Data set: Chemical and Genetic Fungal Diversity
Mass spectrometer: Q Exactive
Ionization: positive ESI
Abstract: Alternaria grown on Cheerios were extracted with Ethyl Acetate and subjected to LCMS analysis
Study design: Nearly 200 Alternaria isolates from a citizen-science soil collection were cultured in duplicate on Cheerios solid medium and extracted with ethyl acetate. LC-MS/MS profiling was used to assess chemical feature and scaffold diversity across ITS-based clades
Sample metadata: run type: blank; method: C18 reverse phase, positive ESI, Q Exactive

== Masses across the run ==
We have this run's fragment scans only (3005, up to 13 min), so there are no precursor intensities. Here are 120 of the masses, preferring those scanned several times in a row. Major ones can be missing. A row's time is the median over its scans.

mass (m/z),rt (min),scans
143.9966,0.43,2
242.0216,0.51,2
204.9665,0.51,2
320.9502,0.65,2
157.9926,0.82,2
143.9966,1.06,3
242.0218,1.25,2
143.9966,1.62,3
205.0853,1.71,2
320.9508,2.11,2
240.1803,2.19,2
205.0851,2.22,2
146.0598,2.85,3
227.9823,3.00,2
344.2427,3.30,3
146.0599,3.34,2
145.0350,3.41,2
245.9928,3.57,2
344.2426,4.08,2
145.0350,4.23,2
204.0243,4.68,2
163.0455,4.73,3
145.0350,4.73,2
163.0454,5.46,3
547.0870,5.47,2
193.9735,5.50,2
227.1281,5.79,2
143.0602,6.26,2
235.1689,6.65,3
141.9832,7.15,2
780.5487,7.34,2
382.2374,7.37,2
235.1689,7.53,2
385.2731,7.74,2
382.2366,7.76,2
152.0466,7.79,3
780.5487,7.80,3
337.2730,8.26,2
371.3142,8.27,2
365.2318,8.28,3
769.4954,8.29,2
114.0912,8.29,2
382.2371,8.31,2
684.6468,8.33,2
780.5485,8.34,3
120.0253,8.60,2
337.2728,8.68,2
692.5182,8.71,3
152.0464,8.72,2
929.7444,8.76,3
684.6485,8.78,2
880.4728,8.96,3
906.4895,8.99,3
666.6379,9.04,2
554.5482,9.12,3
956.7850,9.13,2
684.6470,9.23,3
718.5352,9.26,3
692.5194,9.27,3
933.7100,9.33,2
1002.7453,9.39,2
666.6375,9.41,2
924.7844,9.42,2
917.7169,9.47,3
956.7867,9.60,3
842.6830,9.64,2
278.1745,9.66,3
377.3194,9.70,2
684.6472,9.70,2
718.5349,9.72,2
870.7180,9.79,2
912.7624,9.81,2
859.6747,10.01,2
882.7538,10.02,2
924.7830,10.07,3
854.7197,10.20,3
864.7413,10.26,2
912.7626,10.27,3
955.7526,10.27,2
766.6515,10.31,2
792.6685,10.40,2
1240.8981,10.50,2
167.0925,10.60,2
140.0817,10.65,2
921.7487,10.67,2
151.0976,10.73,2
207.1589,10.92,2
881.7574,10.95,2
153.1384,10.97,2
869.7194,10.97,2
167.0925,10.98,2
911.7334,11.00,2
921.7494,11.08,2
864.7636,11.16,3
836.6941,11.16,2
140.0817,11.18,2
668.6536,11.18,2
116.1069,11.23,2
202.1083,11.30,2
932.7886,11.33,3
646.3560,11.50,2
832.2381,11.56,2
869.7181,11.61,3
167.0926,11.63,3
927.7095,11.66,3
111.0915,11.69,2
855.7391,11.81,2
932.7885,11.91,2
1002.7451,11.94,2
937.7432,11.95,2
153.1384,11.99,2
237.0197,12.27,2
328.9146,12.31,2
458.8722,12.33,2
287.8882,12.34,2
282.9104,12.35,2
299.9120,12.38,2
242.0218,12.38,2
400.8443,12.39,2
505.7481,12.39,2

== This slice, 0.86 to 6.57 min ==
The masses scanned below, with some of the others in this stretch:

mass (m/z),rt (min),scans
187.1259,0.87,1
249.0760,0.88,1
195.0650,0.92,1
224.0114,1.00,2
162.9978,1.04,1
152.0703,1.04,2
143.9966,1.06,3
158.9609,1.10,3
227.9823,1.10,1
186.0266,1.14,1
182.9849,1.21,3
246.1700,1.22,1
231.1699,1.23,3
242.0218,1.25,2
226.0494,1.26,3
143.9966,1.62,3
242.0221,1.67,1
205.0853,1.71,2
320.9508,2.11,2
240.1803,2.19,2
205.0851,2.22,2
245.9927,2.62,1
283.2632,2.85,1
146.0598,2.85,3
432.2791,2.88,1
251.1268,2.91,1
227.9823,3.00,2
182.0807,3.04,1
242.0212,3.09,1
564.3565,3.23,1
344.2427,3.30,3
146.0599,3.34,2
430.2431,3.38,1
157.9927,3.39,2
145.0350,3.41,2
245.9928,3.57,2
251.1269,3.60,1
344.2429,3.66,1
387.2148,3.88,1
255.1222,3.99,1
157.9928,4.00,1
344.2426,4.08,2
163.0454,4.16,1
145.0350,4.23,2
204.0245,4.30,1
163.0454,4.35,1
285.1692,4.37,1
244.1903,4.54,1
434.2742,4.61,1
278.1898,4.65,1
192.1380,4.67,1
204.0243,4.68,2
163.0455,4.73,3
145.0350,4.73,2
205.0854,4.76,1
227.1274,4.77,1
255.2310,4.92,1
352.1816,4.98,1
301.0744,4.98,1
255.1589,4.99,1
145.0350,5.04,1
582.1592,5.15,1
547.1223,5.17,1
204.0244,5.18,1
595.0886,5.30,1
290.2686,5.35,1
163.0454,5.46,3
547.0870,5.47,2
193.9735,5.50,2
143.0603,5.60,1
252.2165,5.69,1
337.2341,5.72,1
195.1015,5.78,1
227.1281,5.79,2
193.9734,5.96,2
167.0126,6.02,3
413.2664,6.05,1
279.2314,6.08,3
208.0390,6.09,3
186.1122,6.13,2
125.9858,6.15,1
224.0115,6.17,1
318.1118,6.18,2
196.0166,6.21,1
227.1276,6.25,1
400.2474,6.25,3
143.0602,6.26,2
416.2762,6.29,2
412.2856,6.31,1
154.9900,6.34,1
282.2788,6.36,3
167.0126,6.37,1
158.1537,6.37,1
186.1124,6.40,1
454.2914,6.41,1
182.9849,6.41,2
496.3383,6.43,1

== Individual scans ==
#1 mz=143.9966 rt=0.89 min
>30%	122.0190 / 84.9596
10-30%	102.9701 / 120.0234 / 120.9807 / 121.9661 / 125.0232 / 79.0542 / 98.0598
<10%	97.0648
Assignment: Formula: undetermined. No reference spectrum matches.

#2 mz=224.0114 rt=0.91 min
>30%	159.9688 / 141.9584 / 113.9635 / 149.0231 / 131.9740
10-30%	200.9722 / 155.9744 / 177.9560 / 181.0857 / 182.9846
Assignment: Reads as iron adduct ion (FeC7H10N3O2+). Estimated probability 0.88.

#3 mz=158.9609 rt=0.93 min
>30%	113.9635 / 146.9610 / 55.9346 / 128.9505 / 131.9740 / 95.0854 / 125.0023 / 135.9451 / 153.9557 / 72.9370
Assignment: Reads as inorganic or metal-containing ion. Estimated probability 0.80.

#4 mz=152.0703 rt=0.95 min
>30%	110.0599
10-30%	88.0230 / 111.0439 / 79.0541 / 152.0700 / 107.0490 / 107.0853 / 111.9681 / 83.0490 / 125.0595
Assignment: Likely formula C8H9NO2 ([M+H]+, ion C8H10NO2+). Estimated probability 0.82.
Structure candidates for C8H9NO2 [M+H]+, most likely first:
- 0.30 Acetaminophen, CC(=O)Nc1ccc(O)cc1
- 0.17 3-Acetamidophenol, CC(=O)Nc1cccc(O)c1
- 0.53 none of these
Peak formulas, by exact mass:
- 79.0541 = C6H7+ (C2H3NO2 lost)
- 83.0490 = C5H7O+ (C3H3NO lost)
- 107.0490 = C7H7O+ (CH3NO lost)
- 110.0599 = C6H8NO+ (C2H2O lost)
- 111.0439 = C6H7O2+ (C2H3N lost)
- 125.0595 = C7H9O2+ (HCN lost)
- 152.0700 = C8H10NO2+ (precursor)

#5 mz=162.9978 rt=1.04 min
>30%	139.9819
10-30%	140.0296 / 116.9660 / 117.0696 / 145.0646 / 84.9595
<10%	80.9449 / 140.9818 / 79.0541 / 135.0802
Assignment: Formula: undetermined. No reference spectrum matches.

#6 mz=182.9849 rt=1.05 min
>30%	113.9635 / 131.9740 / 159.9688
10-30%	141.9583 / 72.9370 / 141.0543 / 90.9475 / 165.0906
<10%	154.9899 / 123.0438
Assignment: Reads as inorganic or metal-containing ion. Estimated probability 0.80.

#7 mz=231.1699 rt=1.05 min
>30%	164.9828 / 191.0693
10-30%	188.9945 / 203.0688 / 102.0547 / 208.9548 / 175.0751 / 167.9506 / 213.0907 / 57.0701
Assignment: Ion formula probably C11H23N2O3+. A better scan would help confirm this. Some main peaks are unassigned, so the spectrum may be mixed.

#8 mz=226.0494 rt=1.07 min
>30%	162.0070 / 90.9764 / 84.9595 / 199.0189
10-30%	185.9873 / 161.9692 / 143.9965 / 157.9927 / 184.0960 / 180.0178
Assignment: Formula: undetermined. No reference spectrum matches.

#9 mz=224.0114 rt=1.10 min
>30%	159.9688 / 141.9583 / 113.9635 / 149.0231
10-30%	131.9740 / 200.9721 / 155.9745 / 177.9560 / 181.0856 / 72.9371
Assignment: Reads as iron adduct ion (FeC7H10N3O2+). Estimated probability 0.88.

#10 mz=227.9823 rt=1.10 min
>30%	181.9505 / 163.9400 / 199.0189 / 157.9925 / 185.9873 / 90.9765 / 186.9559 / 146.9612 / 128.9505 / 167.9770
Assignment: Reads as iron adduct ion (FeC6H8N2O4+). Estimated probability 0.76.

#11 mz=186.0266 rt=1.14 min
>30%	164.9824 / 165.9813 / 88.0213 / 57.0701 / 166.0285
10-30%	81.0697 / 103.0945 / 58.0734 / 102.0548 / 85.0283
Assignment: Reads as inorganic or metal-containing ion. A better scan would help confirm this. Estimated probability 0.78.

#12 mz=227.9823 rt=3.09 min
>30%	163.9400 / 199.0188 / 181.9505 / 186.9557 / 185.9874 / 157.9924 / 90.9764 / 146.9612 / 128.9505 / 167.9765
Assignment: Reads as iron adduct ion (FeC6H8N2O4+). Estimated probability 0.76.

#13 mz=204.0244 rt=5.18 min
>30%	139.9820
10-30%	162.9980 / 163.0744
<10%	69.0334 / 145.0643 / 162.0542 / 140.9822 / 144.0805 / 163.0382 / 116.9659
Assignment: Formula: undetermined. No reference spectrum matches.

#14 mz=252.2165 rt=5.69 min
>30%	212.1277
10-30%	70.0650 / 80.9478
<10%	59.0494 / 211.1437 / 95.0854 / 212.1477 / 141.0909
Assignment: Ion formula probably C12H30NO4+. A better scan would help confirm this. Some main peaks are unassigned, so the spectrum may be mixed.

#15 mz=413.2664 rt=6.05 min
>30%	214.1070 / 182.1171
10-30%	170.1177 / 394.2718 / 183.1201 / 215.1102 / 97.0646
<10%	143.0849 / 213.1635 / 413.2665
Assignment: Ion formula probably C24H38NaO4+. The call may need more than this one scan. Some main peaks are unassigned, so the spectrum may be mixed.

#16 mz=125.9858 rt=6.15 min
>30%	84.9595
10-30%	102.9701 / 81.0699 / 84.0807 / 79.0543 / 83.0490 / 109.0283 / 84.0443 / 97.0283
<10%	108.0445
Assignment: Reads as calcium adduct ion (CaC3H4NO2+). Estimated probability 0.65.

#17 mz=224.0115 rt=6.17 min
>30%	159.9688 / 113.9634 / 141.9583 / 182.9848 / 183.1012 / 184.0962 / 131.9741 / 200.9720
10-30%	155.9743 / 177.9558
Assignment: Reads as iron adduct ion (FeC7H10N3O2+). Estimated probability 0.90.

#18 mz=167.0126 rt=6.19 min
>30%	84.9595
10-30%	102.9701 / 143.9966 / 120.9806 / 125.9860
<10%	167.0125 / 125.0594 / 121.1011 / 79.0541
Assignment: Reads as inorganic or metal-containing ion. Estimated probability 0.80.

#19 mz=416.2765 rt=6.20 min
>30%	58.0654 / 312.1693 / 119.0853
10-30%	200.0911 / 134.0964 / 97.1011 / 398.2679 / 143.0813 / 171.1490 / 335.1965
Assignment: Ion formula probably C23H39NNaO4+. Another ion of the same compound would help confirm this. Estimated probability 0.71.
Peak formulas, by exact mass:
- 58.0654 = C3H8N+
- 97.1011 = C7H13+
- 119.0853 = C9H11+
- 134.0964 = C9H12N+
- 200.0911 = C9H14NO4+

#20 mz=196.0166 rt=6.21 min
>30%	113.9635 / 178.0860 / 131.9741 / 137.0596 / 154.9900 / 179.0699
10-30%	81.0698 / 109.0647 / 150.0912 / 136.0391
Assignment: Formula: undetermined. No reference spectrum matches.

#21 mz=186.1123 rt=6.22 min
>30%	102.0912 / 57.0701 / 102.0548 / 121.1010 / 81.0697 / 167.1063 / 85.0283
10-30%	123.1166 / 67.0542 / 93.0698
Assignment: Likely formula C9H15NO3 ([M+H]+, ion C9H16NO3+). Estimated probability 0.82.
Structure candidates for C9H15NO3 [M+H]+, most likely first:
- 0.07 CC(=O)CC(=O)NC(=O)CC(C)C (in silico)
- 0.06 2-methyl-N-(3-oxobutanoyl)butanamide, CCC(C)C(=O)NC(=O)CC(C)=O
- 0.04 N-(3-oxobutanoyl)pentanamide, CCCCC(=O)NC(=O)CC(C)=O
- 0.83 none of these
Peak formulas, by exact mass:
- 57.0701 = C4H9+ (C5H7NO3 lost)
- 67.0542 = C5H7+ (C4H9NO3 lost)
- 81.0697 = C6H9+ (C3H7NO3 lost)
- 85.0283 = C4H5O2+ (C5H11NO lost)
- 93.0698 = C7H9+ (C2H7NO3 lost)
- 102.0548 = C4H8NO2+ (C5H8O lost)
- 102.0912 = C5H12NO+ (C4H4O2 lost)

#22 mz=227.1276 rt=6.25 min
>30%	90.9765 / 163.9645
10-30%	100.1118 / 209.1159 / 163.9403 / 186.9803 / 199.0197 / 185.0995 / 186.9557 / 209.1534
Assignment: Ion formula C12H19O4+; adduct and structure open. A better scan would help confirm this. Some main peaks are unassigned, so the spectrum may be mixed.

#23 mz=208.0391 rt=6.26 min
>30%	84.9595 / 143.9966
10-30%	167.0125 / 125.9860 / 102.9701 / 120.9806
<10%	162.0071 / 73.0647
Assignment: Reads as calcium adduct ion (CaC7H10N3O2+). A better scan would help confirm this. Estimated probability 0.79.

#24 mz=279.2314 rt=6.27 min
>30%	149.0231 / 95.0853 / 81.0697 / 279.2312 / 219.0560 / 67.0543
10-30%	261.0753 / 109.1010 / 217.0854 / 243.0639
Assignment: Ion formula C18H31O2+; adduct and structure open. Possibly formed in the source. Estimated probability 1.00.
Peak formulas, by exact mass:
- 67.0543 = C5H7+
- 81.0697 = C6H9+ (C12H22O2 lost)
- 95.0853 = C7H11+ (C11H20O2 lost)
- 109.1010 = C8H13+ (C10H18O2 lost)
- 279.2312 = C18H31O2+ (precursor)

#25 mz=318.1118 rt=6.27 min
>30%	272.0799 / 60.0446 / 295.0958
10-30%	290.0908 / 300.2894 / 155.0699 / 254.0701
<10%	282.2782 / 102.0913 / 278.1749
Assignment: Low-mass fragments fit 155.0699 C8H11O3+, 102.0913 C5H12NO+, 60.0446 C2H6NO+. Formula: undetermined. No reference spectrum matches.

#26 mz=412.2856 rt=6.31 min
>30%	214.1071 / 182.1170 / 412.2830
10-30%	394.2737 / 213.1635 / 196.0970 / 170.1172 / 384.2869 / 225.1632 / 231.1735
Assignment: Ion formula C26H38NO3+; adduct and structure open. Estimated probability 0.99. Likely class: Prenol lipids.
Peak formulas, by exact mass:
- 170.1172 = C9H16NO2+
- 182.1170 = C10H16NO2+
- 196.0970 = C10H14NO3+
- 213.1635 = C16H21+ (C10H17NO3 lost)
- 225.1632 = C17H21+ (C9H17NO3 lost)
- 231.1735 = C16H23O+ (C10H15NO2 lost)
- 394.2737 = C26H36NO2+ (H2O lost)
- 412.2830 = C26H38NO3+ (precursor)

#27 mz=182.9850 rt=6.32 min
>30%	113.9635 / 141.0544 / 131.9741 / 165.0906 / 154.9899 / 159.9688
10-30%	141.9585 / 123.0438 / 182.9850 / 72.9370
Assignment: Reads as iron adduct ion (FeC5H7N2O2+). Estimated probability 0.65.

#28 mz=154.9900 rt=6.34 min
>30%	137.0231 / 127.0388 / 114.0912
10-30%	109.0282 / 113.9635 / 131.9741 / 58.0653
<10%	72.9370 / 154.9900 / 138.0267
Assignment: Reads as iron adduct ion (FeC4H7N2O+). A better scan would help confirm this. Estimated probability 0.91.

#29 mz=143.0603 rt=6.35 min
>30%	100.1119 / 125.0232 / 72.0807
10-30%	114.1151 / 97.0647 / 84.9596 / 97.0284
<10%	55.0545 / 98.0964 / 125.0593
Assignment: Formula: undetermined. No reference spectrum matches.

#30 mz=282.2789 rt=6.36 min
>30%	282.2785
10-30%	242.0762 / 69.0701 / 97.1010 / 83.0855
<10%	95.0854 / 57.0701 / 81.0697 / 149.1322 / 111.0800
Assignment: Ion formula C18H36NO+; adduct and structure open. Estimated probability 0.99. Likely class: Fatty Acyls.
Peak formulas, by exact mass:
- 57.0701 = C4H9+
- 69.0701 = C5H9+
- 81.0697 = C6H9+
- 83.0855 = C6H11+ (C12H25NO lost)
- 95.0854 = C7H11+ (C11H25NO lost)
- 97.1010 = C7H13+ (C11H23NO lost)
- 111.0800 = C7H11O+ (C11H25N lost)
- 149.1322 = C11H17+
- 282.2785 = C18H36NO+ (precursor)

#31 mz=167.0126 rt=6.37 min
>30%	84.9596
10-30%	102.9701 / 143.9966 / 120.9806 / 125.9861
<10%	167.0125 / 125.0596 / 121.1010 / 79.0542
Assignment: Reads as inorganic or metal-containing ion. Estimated probability 0.80.

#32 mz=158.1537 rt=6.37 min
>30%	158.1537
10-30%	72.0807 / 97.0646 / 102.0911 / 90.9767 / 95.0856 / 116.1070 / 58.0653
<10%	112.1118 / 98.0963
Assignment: Likely formula C9H19NO ([M+H]+, ion C9H20NO+). Estimated probability 0.83.
Peak formulas, by exact mass:
- 58.0653 = C3H8N+ (C6H12O lost)
- 72.0807 = C4H10N+ (C5H10O lost)
- 95.0856 = C7H11+
- 98.0963 = C6H12N+ (C3H8O lost)
- 102.0911 = C5H12NO+ (C4H8 lost)
- 112.1118 = C7H14N+ (C2H6O lost)
- 116.1070 = C6H14NO+ (C3H6 lost)
- 158.1537 = C9H20NO+ (precursor)

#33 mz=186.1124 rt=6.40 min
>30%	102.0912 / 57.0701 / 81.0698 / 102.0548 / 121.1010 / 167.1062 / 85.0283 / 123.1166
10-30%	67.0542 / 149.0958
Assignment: Likely formula C9H15NO3 ([M+H]+, ion C9H16NO3+). Estimated probability 0.81.
Structure candidates for C9H15NO3 [M+H]+, most likely first:
- 0.07 CC(=O)CC(=O)NC(=O)CC(C)C (in silico)
- 0.06 2-methyl-N-(3-oxobutanoyl)butanamide, CCC(C)C(=O)NC(=O)CC(C)=O
- 0.04 N-(3-oxobutanoyl)pentanamide, CCCCC(=O)NC(=O)CC(C)=O
- 0.83 none of these
Peak formulas, by exact mass:
- 57.0701 = C4H9+ (C5H7NO3 lost)
- 67.0542 = C5H7+ (C4H9NO3 lost)
- 81.0698 = C6H9+ (C3H7NO3 lost)
- 85.0283 = C4H5O2+ (C5H11NO lost)
- 102.0548 = C4H8NO2+ (C5H8O lost)
- 102.0912 = C5H12NO+ (C4H4O2 lost)

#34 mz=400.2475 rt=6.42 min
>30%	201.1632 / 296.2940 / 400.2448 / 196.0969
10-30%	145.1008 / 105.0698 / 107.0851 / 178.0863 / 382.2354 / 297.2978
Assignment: [M+H]+ of C24H33NO4, probably Altersetin, CC=CC=CC1C=CC2CC(C)CCC2C1(C)C(O)=C1C(=O)NC(C(C)O)C1=O. Estimated probability 0.79. Likely class: Pyrrolines.
Structure candidates for C24H33NO4 [M+H]+, most likely first:
- 0.79 Altersetin, CC=CC=CC1C=CC2CC(C)CCC2C1(C)C(O)=C1C(=O)NC(C(C)O)C1=O
- 0.10 CC=CC=CC1C=CC2CC(C)CCC2C1(C)C(O)=C1C(=O)C(CO)N(C)C1=O
- 0.11 none of these
Peak formulas, by exact mass:
- 105.0698 = C8H9+
- 107.0851 = C8H11+
- 145.1008 = C11H13+
- 178.0863 = C10H12NO2+
- 196.0969 = C10H14NO3+
- 201.1632 = C15H21+ (C9H13NO4 lost)
- 400.2448 = C24H34NO4+ (precursor)

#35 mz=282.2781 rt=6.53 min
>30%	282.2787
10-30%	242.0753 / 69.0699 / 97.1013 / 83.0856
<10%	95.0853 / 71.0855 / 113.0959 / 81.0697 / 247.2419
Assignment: Ion formula C18H36NO+; adduct and structure open. Estimated probability 0.99.
Peak formulas, by exact mass:
- 69.0699 = C5H9+
- 71.0855 = C5H11+
- 81.0697 = C6H9+
- 83.0856 = C6H11+ (C12H25NO lost)
- 95.0853 = C7H11+ (C11H25NO lost)
- 97.1013 = C7H13+ (C11H23NO lost)
- 113.0959 = C7H13O+ (C11H23N lost)
- 247.2419 = C18H31+ (H2O + NH3 lost)
- 282.2787 = C18H36NO+ (precursor)

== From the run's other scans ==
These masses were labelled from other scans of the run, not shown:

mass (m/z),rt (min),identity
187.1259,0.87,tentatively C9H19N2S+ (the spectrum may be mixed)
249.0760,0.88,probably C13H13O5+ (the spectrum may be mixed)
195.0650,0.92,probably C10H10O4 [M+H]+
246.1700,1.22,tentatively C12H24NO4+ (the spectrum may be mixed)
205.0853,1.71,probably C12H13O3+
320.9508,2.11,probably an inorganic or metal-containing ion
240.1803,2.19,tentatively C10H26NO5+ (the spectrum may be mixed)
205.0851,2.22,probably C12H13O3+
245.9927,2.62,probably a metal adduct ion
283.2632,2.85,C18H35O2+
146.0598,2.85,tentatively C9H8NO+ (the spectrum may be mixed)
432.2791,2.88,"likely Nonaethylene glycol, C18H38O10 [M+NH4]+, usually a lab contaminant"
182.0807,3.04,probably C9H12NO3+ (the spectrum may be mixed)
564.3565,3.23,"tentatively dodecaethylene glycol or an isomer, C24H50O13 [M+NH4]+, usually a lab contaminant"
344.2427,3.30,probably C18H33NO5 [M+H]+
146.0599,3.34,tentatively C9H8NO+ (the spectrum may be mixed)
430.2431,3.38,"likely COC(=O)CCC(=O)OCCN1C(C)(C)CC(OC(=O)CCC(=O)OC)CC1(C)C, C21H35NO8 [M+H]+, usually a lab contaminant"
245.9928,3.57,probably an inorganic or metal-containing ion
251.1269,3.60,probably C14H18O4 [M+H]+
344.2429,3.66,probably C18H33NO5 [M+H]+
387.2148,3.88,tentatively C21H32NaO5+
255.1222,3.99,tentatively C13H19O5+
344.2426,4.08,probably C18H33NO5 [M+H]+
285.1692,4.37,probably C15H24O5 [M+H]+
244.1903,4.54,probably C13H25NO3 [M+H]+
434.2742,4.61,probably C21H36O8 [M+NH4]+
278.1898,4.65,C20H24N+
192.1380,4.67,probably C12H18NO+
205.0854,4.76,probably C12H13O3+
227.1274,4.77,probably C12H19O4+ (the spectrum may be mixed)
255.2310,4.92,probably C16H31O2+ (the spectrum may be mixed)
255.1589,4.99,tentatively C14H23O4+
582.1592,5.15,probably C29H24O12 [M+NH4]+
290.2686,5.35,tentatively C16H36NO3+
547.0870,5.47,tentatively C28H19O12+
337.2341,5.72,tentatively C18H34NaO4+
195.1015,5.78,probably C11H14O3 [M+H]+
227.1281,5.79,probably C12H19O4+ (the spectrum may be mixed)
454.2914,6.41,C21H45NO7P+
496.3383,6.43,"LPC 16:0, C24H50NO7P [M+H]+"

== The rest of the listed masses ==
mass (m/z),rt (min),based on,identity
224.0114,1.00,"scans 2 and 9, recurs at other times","probably an iron adduct ion (perhaps background, or a peak's tail)"
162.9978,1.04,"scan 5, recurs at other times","unknown (perhaps background, or a peak's tail)"
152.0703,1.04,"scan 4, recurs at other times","probably C8H9NO2 [M+H]+ (perhaps background, or a peak's tail)"
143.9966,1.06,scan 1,unknown
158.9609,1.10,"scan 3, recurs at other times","probably an inorganic or metal-containing ion (perhaps background, or a peak's tail)"
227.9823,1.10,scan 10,probably an iron adduct ion
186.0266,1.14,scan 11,probably an inorganic or metal-containing ion
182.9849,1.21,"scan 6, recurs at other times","probably an inorganic or metal-containing ion (perhaps background, or a peak's tail)"
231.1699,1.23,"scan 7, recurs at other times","tentatively C11H23N2O3+ (the spectrum may be mixed) (perhaps background, or a peak's tail)"
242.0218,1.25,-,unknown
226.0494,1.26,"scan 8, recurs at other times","unknown (perhaps background, or a peak's tail)"
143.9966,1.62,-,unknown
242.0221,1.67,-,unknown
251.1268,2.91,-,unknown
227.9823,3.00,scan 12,probably an iron adduct ion
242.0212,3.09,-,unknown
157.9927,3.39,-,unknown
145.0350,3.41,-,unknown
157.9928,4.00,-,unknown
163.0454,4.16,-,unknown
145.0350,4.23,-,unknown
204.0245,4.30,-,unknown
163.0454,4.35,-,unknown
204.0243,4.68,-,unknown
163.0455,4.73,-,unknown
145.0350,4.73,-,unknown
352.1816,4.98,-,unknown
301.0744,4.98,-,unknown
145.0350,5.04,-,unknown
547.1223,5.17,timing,probably [M+H-H2O]+ of the molecule that gives 582.1592 (C29H24O12)
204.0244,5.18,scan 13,unknown
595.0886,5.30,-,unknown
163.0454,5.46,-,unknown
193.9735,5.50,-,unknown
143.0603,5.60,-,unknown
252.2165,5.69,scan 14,tentatively C12H30NO4+ (the spectrum may be mixed)
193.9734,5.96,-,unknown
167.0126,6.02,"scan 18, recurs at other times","probably an inorganic or metal-containing ion (perhaps background, or a peak's tail)"
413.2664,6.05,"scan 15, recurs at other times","tentatively C24H38NaO4+ (the spectrum may be mixed) (perhaps background, or a peak's tail)"
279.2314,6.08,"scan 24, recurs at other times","C18H31O2+ (perhaps background, or a peak's tail)"
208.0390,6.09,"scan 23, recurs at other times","probably a calcium adduct ion (perhaps background, or a peak's tail)"
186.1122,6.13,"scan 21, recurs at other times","probably C9H15NO3 [M+H]+ (perhaps background, or a peak's tail)"
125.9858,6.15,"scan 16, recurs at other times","probably a calcium adduct ion (perhaps background, or a peak's tail)"
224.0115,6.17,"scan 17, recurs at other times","probably an iron adduct ion (perhaps background, or a peak's tail)"
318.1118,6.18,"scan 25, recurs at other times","unknown (perhaps background, or a peak's tail)"
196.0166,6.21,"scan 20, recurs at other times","unknown (perhaps background, or a peak's tail)"
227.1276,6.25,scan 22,probably C12H19O4+ (the spectrum may be mixed)
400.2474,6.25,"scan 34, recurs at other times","likely Altersetin, C24H33NO4 [M+H]+ (perhaps background, or a peak's tail)"
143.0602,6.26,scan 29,unknown
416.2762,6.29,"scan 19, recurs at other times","tentatively C23H39NNaO4+ (perhaps background, or a peak's tail)"
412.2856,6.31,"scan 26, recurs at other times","C26H38NO3+ (perhaps background, or a peak's tail)"
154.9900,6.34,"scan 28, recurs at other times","probably an iron adduct ion (perhaps background, or a peak's tail)"
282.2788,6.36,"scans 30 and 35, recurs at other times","C18H36NO+ (perhaps background, or a peak's tail)"
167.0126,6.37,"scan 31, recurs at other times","probably an inorganic or metal-containing ion (perhaps background, or a peak's tail)"
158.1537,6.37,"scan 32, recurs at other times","probably C9H19NO [M+H]+ (perhaps background, or a peak's tail)"
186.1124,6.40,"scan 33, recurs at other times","probably C9H15NO3 [M+H]+ (perhaps background, or a peak's tail)"
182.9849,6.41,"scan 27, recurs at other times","probably an iron adduct ion (perhaps background, or a peak's tail)"

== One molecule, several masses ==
- At 5.15 min, 2 masses probably come from one molecule, C29H24O12: 582.1592 [M+NH4]+ and 547.1223 [M+H-H2O]+.